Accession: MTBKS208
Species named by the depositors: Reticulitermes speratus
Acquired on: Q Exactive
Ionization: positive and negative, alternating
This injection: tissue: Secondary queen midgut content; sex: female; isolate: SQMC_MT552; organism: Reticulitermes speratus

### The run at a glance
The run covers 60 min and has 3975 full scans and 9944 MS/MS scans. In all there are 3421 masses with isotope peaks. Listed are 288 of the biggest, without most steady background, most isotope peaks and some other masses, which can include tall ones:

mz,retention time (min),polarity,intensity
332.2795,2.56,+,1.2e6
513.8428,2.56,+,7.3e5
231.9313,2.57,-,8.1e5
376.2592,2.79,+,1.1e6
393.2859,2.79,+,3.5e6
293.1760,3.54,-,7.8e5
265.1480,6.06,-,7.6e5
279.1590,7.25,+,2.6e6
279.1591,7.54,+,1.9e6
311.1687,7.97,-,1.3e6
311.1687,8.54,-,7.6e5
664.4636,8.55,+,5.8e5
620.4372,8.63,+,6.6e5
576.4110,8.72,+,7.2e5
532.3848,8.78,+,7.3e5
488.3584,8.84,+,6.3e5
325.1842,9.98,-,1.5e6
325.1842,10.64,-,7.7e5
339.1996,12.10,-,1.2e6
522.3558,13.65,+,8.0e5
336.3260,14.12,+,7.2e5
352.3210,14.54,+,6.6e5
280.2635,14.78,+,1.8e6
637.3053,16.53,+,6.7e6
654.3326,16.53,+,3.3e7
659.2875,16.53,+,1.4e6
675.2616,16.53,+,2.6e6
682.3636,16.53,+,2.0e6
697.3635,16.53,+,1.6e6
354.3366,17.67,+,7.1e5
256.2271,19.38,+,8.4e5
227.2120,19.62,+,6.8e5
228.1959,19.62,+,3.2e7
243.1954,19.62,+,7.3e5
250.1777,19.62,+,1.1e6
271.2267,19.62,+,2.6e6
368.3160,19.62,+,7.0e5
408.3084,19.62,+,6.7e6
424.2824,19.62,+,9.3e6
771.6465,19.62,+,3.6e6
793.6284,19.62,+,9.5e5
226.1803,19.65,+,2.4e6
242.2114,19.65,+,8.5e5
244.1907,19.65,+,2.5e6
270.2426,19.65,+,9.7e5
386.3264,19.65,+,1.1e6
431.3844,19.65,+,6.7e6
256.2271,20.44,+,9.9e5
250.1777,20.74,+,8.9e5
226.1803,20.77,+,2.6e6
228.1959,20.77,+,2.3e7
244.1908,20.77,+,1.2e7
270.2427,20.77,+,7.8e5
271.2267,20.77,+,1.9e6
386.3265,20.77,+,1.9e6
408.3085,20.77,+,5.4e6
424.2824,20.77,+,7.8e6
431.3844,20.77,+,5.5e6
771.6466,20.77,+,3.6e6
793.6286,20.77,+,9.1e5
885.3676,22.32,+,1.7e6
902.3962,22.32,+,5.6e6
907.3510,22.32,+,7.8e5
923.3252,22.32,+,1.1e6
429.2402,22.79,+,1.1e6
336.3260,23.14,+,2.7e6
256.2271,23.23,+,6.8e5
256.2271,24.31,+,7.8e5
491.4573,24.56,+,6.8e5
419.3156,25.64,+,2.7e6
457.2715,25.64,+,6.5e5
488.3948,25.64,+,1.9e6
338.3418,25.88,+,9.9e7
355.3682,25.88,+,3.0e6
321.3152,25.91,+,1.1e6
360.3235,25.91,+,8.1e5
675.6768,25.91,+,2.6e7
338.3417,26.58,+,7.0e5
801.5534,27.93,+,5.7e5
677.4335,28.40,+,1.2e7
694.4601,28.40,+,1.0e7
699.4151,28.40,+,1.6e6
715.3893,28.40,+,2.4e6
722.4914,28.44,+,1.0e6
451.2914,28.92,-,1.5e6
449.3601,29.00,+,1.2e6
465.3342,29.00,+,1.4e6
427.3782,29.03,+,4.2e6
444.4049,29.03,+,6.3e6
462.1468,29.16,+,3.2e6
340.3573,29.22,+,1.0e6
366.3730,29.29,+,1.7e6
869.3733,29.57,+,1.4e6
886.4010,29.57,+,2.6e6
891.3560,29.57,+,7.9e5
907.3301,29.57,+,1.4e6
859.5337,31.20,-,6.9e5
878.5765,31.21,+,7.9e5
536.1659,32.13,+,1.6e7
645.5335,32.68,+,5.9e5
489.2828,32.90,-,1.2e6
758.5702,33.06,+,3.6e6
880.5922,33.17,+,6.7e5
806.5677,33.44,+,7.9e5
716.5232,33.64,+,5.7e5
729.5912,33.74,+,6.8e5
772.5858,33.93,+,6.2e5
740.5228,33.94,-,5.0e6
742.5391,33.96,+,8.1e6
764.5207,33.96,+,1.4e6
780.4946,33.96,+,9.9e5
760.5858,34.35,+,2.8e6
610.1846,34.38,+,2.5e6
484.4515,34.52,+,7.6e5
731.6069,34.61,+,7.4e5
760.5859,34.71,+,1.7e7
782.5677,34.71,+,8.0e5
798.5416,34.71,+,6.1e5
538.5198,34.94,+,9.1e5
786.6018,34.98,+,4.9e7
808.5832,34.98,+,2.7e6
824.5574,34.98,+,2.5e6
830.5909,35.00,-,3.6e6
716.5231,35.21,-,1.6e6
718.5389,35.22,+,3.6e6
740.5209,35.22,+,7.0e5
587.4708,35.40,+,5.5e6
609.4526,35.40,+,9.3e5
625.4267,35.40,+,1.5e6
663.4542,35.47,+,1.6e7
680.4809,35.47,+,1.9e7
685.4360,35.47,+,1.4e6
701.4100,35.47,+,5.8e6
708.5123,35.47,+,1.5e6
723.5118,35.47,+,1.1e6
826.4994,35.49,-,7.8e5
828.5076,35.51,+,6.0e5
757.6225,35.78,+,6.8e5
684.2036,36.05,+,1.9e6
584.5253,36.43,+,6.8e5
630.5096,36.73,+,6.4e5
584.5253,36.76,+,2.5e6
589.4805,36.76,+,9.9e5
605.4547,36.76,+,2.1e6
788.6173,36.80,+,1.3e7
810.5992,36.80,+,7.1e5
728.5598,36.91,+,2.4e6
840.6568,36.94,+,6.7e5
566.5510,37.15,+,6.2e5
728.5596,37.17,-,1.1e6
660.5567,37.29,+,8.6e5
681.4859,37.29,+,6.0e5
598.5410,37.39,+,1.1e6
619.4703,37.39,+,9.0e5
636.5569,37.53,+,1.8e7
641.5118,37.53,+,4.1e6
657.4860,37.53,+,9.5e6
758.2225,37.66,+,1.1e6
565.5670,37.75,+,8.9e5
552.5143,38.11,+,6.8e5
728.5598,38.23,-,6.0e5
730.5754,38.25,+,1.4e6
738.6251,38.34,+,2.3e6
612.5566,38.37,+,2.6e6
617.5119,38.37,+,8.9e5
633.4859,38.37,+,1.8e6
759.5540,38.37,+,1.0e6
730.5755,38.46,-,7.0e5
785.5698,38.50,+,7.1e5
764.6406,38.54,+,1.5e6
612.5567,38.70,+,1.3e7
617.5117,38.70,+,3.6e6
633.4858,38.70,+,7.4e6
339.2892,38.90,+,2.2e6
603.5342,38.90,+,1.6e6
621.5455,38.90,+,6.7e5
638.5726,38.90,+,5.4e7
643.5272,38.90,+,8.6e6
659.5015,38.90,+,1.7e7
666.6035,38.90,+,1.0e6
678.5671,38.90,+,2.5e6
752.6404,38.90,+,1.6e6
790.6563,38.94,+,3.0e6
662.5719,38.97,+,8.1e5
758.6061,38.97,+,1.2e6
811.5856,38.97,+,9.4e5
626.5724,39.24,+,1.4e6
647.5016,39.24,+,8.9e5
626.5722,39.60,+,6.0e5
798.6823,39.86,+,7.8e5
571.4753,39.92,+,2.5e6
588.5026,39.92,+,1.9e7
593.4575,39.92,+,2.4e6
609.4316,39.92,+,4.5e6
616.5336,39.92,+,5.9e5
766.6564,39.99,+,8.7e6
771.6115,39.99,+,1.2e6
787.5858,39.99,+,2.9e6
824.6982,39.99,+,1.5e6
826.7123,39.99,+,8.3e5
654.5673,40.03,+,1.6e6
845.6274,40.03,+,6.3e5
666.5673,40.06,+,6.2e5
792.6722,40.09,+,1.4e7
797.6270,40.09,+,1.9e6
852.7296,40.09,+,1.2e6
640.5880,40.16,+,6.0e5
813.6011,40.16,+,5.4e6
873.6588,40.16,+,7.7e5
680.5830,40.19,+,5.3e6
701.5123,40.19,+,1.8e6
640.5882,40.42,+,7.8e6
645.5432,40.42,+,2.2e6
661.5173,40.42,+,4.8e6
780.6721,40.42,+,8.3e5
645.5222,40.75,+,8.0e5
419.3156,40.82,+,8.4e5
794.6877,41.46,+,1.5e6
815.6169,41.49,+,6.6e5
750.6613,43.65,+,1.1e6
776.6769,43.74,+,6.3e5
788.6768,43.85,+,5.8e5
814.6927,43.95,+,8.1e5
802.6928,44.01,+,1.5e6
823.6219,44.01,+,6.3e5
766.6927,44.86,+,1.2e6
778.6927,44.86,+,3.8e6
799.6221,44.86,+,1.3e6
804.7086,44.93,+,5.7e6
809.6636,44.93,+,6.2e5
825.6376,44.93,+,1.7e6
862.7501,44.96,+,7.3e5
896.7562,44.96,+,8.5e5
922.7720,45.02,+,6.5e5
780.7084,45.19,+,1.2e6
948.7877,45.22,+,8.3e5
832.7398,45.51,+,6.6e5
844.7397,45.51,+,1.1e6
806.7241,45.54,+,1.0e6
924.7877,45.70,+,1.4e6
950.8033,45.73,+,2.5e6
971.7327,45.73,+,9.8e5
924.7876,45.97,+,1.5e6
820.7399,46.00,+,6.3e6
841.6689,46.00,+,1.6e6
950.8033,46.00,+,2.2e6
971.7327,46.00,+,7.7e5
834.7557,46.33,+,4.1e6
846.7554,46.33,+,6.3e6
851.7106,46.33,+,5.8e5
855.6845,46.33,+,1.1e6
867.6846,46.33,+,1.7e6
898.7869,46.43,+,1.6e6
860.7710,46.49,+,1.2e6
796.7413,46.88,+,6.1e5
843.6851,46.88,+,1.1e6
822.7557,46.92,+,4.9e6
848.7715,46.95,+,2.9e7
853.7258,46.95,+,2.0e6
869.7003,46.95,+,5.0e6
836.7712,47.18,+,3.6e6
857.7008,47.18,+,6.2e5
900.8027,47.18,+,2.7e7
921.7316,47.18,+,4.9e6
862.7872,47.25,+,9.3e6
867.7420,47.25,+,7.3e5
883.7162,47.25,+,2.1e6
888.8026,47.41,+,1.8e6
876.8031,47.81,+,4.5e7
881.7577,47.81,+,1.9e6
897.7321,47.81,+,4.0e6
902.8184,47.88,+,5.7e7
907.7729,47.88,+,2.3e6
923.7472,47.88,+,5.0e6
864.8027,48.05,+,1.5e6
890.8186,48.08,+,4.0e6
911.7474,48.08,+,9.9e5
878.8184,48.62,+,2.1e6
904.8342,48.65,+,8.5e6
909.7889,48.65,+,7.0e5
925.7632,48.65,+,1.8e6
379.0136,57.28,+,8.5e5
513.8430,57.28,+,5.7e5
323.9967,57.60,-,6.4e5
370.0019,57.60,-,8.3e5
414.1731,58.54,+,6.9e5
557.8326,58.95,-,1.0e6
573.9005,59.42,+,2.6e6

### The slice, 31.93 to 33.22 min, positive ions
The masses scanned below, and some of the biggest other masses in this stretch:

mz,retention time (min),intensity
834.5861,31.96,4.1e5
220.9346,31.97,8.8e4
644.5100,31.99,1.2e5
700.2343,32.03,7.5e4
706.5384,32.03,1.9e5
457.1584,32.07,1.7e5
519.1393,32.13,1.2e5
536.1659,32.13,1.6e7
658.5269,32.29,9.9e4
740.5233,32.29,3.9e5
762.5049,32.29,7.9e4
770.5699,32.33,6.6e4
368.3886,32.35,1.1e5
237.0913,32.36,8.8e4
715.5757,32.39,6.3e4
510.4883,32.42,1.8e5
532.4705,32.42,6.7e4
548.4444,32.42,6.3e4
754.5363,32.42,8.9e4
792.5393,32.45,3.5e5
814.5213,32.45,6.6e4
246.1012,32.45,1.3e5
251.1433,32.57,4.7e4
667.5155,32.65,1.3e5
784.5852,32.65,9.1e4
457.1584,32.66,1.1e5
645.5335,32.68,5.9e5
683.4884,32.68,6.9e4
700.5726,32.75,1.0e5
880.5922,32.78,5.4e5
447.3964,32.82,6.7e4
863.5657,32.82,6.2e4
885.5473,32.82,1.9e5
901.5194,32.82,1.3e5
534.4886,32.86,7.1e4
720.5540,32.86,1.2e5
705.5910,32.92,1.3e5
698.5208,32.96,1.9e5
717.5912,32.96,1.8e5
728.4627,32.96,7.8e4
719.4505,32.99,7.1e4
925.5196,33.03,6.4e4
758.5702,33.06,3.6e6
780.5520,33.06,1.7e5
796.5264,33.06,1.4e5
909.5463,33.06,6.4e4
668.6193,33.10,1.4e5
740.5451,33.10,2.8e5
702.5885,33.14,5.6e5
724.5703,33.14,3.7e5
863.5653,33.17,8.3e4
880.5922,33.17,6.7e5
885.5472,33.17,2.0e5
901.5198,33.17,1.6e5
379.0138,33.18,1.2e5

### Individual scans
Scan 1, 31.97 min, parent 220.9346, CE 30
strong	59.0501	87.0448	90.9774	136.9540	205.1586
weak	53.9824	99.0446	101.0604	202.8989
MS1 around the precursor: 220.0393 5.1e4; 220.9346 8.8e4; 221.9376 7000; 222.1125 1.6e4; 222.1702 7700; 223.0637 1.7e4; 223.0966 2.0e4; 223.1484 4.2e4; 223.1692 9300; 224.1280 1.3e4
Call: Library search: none. No confident formula.

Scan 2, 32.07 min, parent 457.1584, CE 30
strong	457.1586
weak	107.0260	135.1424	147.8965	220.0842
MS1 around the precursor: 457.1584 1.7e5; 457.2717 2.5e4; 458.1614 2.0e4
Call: Tentative composition C21H26N2NaO8+. Another ion of the same compound would help confirm this.

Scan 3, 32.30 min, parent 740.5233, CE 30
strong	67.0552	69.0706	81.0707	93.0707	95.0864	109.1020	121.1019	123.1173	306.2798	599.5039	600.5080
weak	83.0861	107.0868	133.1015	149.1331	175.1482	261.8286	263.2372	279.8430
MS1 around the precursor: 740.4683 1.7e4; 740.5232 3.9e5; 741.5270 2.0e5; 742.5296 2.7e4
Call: Level 3: PE 36:4 | C41H74NO8P | [M+H]+.
Assigned peaks:
599.5039 C39H67O4+ (loss of C2H8NO4P)
306.2798 C20H36NO+
263.2372 C18H31O+
175.1482 C13H19+
149.1331 C11H17+
133.1015 C10H13+
123.1173 C9H15+
121.1019 C9H13+
109.1020 C8H13+
107.0868 C8H11+
95.0864 C7H11+
93.0707 C7H9+
83.0861 C6H11+
81.0707 C6H9+
69.0706 C5H9+
67.0552 C5H7+

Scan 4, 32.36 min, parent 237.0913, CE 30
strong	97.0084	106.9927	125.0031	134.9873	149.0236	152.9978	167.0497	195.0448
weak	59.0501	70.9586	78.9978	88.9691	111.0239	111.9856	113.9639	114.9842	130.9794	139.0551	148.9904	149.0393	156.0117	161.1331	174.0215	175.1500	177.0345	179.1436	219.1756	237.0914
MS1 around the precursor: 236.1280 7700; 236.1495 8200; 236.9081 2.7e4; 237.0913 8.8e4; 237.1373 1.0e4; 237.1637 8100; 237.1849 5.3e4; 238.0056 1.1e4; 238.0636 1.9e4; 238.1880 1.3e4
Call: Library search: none. No confident formula. The spectrum may be mixed.

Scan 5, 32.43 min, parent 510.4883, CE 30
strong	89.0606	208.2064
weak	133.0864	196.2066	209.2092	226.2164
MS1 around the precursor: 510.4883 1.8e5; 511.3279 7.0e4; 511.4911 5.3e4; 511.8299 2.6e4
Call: Probably Cer 32:1;O2, C32H63NO3, as [M+H]+.
Assigned peaks:
226.2164 C14H28NO+
208.2064 C14H26N+
196.2066 C13H26N+

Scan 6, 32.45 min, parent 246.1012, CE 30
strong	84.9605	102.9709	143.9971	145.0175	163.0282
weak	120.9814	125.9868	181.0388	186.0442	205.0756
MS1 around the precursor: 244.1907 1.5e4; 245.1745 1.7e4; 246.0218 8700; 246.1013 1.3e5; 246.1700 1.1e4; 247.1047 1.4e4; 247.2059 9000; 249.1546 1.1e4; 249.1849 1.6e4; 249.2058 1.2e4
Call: Reads as calcium adduct ion (CaC9H20NO4+).

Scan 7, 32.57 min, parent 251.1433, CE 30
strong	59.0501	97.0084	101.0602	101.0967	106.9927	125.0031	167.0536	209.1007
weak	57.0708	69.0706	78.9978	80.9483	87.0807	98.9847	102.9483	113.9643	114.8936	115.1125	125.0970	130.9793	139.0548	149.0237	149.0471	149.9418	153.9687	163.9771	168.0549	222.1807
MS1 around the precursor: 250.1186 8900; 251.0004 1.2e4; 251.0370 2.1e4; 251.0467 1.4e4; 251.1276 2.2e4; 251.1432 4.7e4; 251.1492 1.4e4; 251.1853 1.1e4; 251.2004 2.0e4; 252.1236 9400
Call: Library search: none. No confident formula. The spectrum may be mixed.

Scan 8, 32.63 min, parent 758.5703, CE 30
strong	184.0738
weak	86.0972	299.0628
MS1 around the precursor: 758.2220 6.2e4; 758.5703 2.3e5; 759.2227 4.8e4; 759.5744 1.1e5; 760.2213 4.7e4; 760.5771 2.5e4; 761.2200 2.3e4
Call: Level 3: PC 34:2 | C42H80NO8P | [M+H]+.
Assigned peaks:
184.0738 C5H15NO4P+
86.0972 C5H12N+

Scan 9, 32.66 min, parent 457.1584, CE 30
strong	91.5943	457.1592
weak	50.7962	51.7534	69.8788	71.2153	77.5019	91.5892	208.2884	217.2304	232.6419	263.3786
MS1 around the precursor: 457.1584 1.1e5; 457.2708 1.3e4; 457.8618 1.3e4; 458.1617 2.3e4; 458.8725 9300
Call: Tentative composition C21H26N2NaO8+. Another ion of the same compound would help confirm this.

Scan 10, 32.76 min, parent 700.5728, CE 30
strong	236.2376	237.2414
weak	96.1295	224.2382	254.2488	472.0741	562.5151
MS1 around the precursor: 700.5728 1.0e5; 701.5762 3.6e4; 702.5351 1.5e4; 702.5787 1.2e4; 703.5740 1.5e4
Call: A weak lead: HexCer 34:1;O2, C40H77NO8, [M+H]+.
Assigned peaks:
254.2488 C16H32NO+
236.2376 C16H30N+
224.2382 C15H30N+

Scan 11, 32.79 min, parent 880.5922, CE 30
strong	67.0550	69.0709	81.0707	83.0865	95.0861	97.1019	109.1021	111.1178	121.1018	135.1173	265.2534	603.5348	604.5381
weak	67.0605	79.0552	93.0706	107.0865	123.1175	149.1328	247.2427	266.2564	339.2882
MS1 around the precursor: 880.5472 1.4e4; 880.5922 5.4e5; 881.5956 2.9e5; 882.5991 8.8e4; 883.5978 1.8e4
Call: Level 3: PI 36:2 | C45H83O13P | [M+NH4]+.
Assigned peaks:
603.5348 C39H71O4+
265.2534 C18H33O+
247.2427 C18H31+
149.1328 C11H17+
135.1173 C10H15+
123.1175 C9H15+
121.1018 C9H13+
111.1178 C8H15+
109.1021 C8H13+
107.0865 C8H11+
97.1019 C7H13+
95.0861 C7H11+
93.0706 C7H9+
83.0865 C6H11+
81.0707 C6H9+
79.0552 C6H7+
69.0709 C5H9+
67.0550 C5H7+

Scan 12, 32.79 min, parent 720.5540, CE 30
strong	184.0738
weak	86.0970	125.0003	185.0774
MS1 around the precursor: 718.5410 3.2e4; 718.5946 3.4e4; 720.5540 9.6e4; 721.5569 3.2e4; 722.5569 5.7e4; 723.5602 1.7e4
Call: Lipid: PC 31:0 (C39H78NO8P, [M+H]+).
Assigned peaks:
184.0738 C5H15NO4P+
125.0003 C2H6O4P+
86.0970 C5H12N+

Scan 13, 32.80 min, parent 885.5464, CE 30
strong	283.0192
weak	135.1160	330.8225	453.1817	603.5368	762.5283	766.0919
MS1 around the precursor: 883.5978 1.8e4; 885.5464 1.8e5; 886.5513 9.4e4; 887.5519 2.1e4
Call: Appears at about the same time as scan 11, and the two masses fit one molecule, C45H83O13P, as [M+NH4]+ there and [M+Na]+ here. So this ion is probably C45H83NaO13P+.
Assigned peaks:
603.5368 C39H71O4+
283.0192 C6H13NaO9P+

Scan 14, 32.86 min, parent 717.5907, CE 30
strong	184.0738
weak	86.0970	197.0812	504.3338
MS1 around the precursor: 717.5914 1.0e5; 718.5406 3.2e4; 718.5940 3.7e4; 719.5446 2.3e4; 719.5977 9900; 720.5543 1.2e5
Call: [M+H]+ of SM 35:1;O2, C40H81N2O6P (rule-based lipid annotation).
Assigned peaks:
184.0738 C5H15NO4P+
86.0970 C5H12N+

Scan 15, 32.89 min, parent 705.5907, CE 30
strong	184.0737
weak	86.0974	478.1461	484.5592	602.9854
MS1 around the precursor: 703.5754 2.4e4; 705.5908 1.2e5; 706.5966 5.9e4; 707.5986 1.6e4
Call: Fragments are those of a sphingomyelin. Mass fits SM 34:0;O2, C39H81N2O6P, as [M+H]+.
Assigned peaks:
184.0737 C5H15NO4P+
86.0974 C5H12N+

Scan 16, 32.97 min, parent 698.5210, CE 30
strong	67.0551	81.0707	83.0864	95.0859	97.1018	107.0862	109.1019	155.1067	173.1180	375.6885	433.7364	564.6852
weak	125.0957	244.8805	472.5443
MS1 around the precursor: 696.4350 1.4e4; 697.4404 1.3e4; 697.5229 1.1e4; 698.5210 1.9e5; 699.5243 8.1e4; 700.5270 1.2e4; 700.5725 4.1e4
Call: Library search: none. No confident formula.

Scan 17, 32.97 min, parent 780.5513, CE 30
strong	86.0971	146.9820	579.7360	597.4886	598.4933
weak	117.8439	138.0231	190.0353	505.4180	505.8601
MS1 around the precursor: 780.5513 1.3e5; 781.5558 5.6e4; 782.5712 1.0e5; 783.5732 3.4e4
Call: This mass peaks at the same time as that of scan 8, and the two masses fit one molecule, C42H80NO8P, as [M+H]+ there and [M+Na]+ here. Probably PC 34:2, C42H80NO8P, as [M+Na]+.
Assigned peaks:
598.4933 C37H67NaO4+•
146.9820 C2H5NaO4P+
86.0971 C5H12N+

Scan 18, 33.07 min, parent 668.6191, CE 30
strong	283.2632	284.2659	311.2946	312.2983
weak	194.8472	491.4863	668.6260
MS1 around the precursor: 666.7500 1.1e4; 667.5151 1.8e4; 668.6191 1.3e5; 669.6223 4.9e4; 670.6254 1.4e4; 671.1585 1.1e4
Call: Tentative composition C41H82NO5+.
Assigned peaks:
668.6260 C41H82NO5+ (precursor)
311.2946 C20H39O2+
283.2632 C18H35O2+

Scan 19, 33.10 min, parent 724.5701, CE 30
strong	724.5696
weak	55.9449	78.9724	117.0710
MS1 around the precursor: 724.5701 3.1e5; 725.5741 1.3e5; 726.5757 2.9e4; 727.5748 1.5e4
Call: Ion formula C40H79NNaO8+; adduct and structure open. Another ion of the same compound would help confirm this.

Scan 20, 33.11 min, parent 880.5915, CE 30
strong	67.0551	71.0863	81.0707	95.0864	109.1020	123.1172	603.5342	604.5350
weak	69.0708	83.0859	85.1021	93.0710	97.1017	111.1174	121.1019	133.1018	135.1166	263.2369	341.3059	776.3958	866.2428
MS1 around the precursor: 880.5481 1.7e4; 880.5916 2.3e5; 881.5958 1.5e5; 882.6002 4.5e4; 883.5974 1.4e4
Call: Fragments are those of a phosphatidylinositol. Mass fits PI 36:2, C45H83O13P, as [M+NH4]+.
Assigned peaks:
341.3059 C21H41O3+
263.2369 C18H31O+
135.1166 C10H15+
133.1018 C10H13+
123.1172 C9H15+
121.1019 C9H13+
111.1174 C8H15+
109.1020 C8H13+
97.1017 C7H13+
95.0864 C7H11+
93.0710 C7H9+
85.1021 C6H13+
83.0859 C6H11+
81.0707 C6H9+
71.0863 C5H11+
69.0708 C5H9+
67.0551 C5H7+

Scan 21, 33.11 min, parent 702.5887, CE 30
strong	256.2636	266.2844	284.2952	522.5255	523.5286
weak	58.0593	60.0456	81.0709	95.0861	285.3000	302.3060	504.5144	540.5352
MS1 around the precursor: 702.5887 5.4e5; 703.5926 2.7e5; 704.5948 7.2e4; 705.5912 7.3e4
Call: Comes out with scan 19, and together they fit one molecule, C40H79NO8, as [M+Na]+ there and [M+H]+ here. A weak lead: HexCer 34:0;O2, C40H79NO8, [M+H]+.
Assigned peaks:
540.5352 C34H70NO3+ (loss of C6H10O5)
522.5255 C34H68NO2+ (loss of C6H12O6)
504.5144 C34H66NO+ (loss of C6H14O7)
302.3060 C18H40NO2+
284.2952 C18H38NO+
266.2844 C18H36N+
256.2636 C16H34NO+
95.0861 C7H11+
81.0709 C6H9+

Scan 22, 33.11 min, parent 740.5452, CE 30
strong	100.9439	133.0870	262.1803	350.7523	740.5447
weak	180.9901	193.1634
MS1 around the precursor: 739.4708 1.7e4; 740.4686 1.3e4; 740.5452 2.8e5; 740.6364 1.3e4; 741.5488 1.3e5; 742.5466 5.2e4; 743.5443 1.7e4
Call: Appears at about the same time as scan 21, and the two masses fit one molecule, C40H79NO8, as [M+H]+ there and [M+K]+ here. The ion is then C40H79KNO8+.

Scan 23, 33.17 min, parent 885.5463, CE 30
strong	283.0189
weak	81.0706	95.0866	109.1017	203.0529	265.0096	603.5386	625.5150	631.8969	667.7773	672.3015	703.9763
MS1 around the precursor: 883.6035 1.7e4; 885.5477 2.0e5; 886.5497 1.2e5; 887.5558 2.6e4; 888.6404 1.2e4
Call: Elutes with scan 20, and together they fit one molecule, C45H83O13P, as [M+NH4]+ there and [M+Na]+ here. So this ion is probably C45H83NaO13P+.
Assigned peaks:
283.0189 C6H13NaO9P+
265.0096 C6H11NaO8P+
203.0529 C6H12NaO6+
109.1017 C8H13+
95.0866 C7H11+
81.0706 C6H9+

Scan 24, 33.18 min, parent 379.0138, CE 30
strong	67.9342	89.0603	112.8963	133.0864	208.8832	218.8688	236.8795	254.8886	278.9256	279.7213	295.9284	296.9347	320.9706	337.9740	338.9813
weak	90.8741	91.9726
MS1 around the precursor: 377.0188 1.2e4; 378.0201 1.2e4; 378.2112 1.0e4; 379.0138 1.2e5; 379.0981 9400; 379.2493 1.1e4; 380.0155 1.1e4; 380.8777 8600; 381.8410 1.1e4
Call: Reads as inorganic or metal-containing ion.

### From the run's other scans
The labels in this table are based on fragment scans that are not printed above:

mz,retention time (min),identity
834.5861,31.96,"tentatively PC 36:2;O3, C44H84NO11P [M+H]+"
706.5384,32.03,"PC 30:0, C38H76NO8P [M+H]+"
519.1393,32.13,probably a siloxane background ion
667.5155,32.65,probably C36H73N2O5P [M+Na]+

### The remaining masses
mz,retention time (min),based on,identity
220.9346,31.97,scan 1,unlabelled
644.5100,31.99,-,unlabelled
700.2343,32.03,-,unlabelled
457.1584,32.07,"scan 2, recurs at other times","tentatively C21H26N2NaO8+ (perhaps background, or a peak's tail)"
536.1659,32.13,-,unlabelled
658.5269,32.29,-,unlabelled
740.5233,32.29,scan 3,"PE 36:4, C41H74NO8P [M+H]+"
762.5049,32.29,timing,probably [M+Na]+ of the molecule that gives 740.5233 (PE 36:4)
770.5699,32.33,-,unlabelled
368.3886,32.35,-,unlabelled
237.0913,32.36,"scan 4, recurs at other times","unlabelled (perhaps background, or a peak's tail)"
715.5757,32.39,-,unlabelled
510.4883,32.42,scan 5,"likely Cer 32:1;O2, C32H63NO3 [M+H]+"
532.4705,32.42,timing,probably [M+Na]+ of the molecule that gives 510.4883 (likely Cer 32:1;O2)
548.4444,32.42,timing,probably [M+K]+ of the molecule that gives 510.4883 (likely Cer 32:1;O2)
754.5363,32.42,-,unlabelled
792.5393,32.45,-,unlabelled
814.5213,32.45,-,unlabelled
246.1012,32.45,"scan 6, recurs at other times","probably a calcium adduct ion (perhaps background, or a peak's tail)"
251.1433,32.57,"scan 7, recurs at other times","unlabelled (perhaps background, or a peak's tail)"
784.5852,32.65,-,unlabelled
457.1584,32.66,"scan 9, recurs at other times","tentatively C21H26N2NaO8+ (perhaps background, or a peak's tail)"
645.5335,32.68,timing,probably [M+H]+ of the molecule that gives 667.5155 (C36H73N2O5P)
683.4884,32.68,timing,probably [M+K]+ of the molecule that gives 667.5155 (C36H73N2O5P)
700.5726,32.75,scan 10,"tentatively HexCer 34:1;O2, C40H77NO8 [M+H]+"
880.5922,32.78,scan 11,"PI 36:2, C45H83O13P [M+NH4]+"
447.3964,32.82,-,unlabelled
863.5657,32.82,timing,probably [M+H]+ of the molecule that gives 880.5922 (PI 36:2)
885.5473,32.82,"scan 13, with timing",probably [M+Na]+ of the molecule that gives 880.5922 (PI 36:2)
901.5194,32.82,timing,probably [M+K]+ of the molecule that gives 880.5922 (PI 36:2)
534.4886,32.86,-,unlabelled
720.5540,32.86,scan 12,"PC 31:0, C39H78NO8P [M+H]+"
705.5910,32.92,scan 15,"SM 34:0;O2, C39H81N2O6P [M+H]+"
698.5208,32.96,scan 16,unlabelled
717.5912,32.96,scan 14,"SM 35:1;O2, C40H81N2O6P [M+H]+"
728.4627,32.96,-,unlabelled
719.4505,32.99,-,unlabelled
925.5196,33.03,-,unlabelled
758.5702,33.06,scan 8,"PC 34:2, C42H80NO8P [M+H]+"
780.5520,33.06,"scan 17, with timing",probably [M+Na]+ of the molecule that gives 758.5702 (PC 34:2)
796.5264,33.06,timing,probably [M+K]+ of the molecule that gives 758.5702 (PC 34:2)
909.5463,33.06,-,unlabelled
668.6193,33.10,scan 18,tentatively C41H82NO5+
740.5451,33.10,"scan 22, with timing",probably [M+K]+ of the molecule that gives 702.5885 (tentatively HexCer 34:0;O2)
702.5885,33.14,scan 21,"tentatively HexCer 34:0;O2, C40H79NO8 [M+H]+"
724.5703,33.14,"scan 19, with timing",probably [M+Na]+ of the molecule that gives 702.5885 (tentatively HexCer 34:0;O2)
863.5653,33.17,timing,probably [M+H]+ of the molecule that gives 880.5922 (PI 36:2)
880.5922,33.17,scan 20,"PI 36:2, C45H83O13P [M+NH4]+"
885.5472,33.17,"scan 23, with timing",probably [M+Na]+ of the molecule that gives 880.5922 (PI 36:2)
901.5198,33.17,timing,probably [M+K]+ of the molecule that gives 880.5922 (PI 36:2)
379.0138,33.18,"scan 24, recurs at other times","probably an inorganic or metal-containing ion (perhaps background, or a peak's tail)"

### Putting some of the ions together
- At 32.29 min, 2 masses probably come from one molecule, PE 36:4 (C41H74NO8P): 740.5233 [M+H]+ and 762.5049 [M+Na]+.
- At 32.42 min, 3 masses probably come from one molecule, likely Cer 32:1;O2 (C32H63NO3): 510.4883 [M+H]+, 532.4705 [M+Na]+ and 548.4444 [M+K]+.
- At 32.65 min, 3 masses probably come from one molecule, C36H73N2O5P: 667.5155 [M+Na]+, 645.5335 [M+H]+ and 683.4884 [M+K]+.
- At 32.78 min, 4 masses probably come from one molecule, PI 36:2 (C45H83O13P): 880.5922 [M+NH4]+, 863.5657 [M+H]+, 885.5473 [M+Na]+ and 901.5194 [M+K]+.
- At 33.06 min, 3 masses probably come from one molecule, PC 34:2 (C42H80NO8P): 758.5702 [M+H]+, 780.5520 [M+Na]+ and 796.5264 [M+K]+.
- At 33.14 min, 3 masses probably come from one molecule, tentatively HexCer 34:0;O2 (C40H79NO8): 702.5885 [M+H]+, 724.5703 [M+Na]+ and 740.5451 [M+K]+.
- At 33.17 min, 4 masses probably come from one molecule, PI 36:2 (C45H83O13P): 880.5922 [M+NH4]+, 863.5653 [M+H]+, 885.5472 [M+Na]+ and 901.5198 [M+K]+.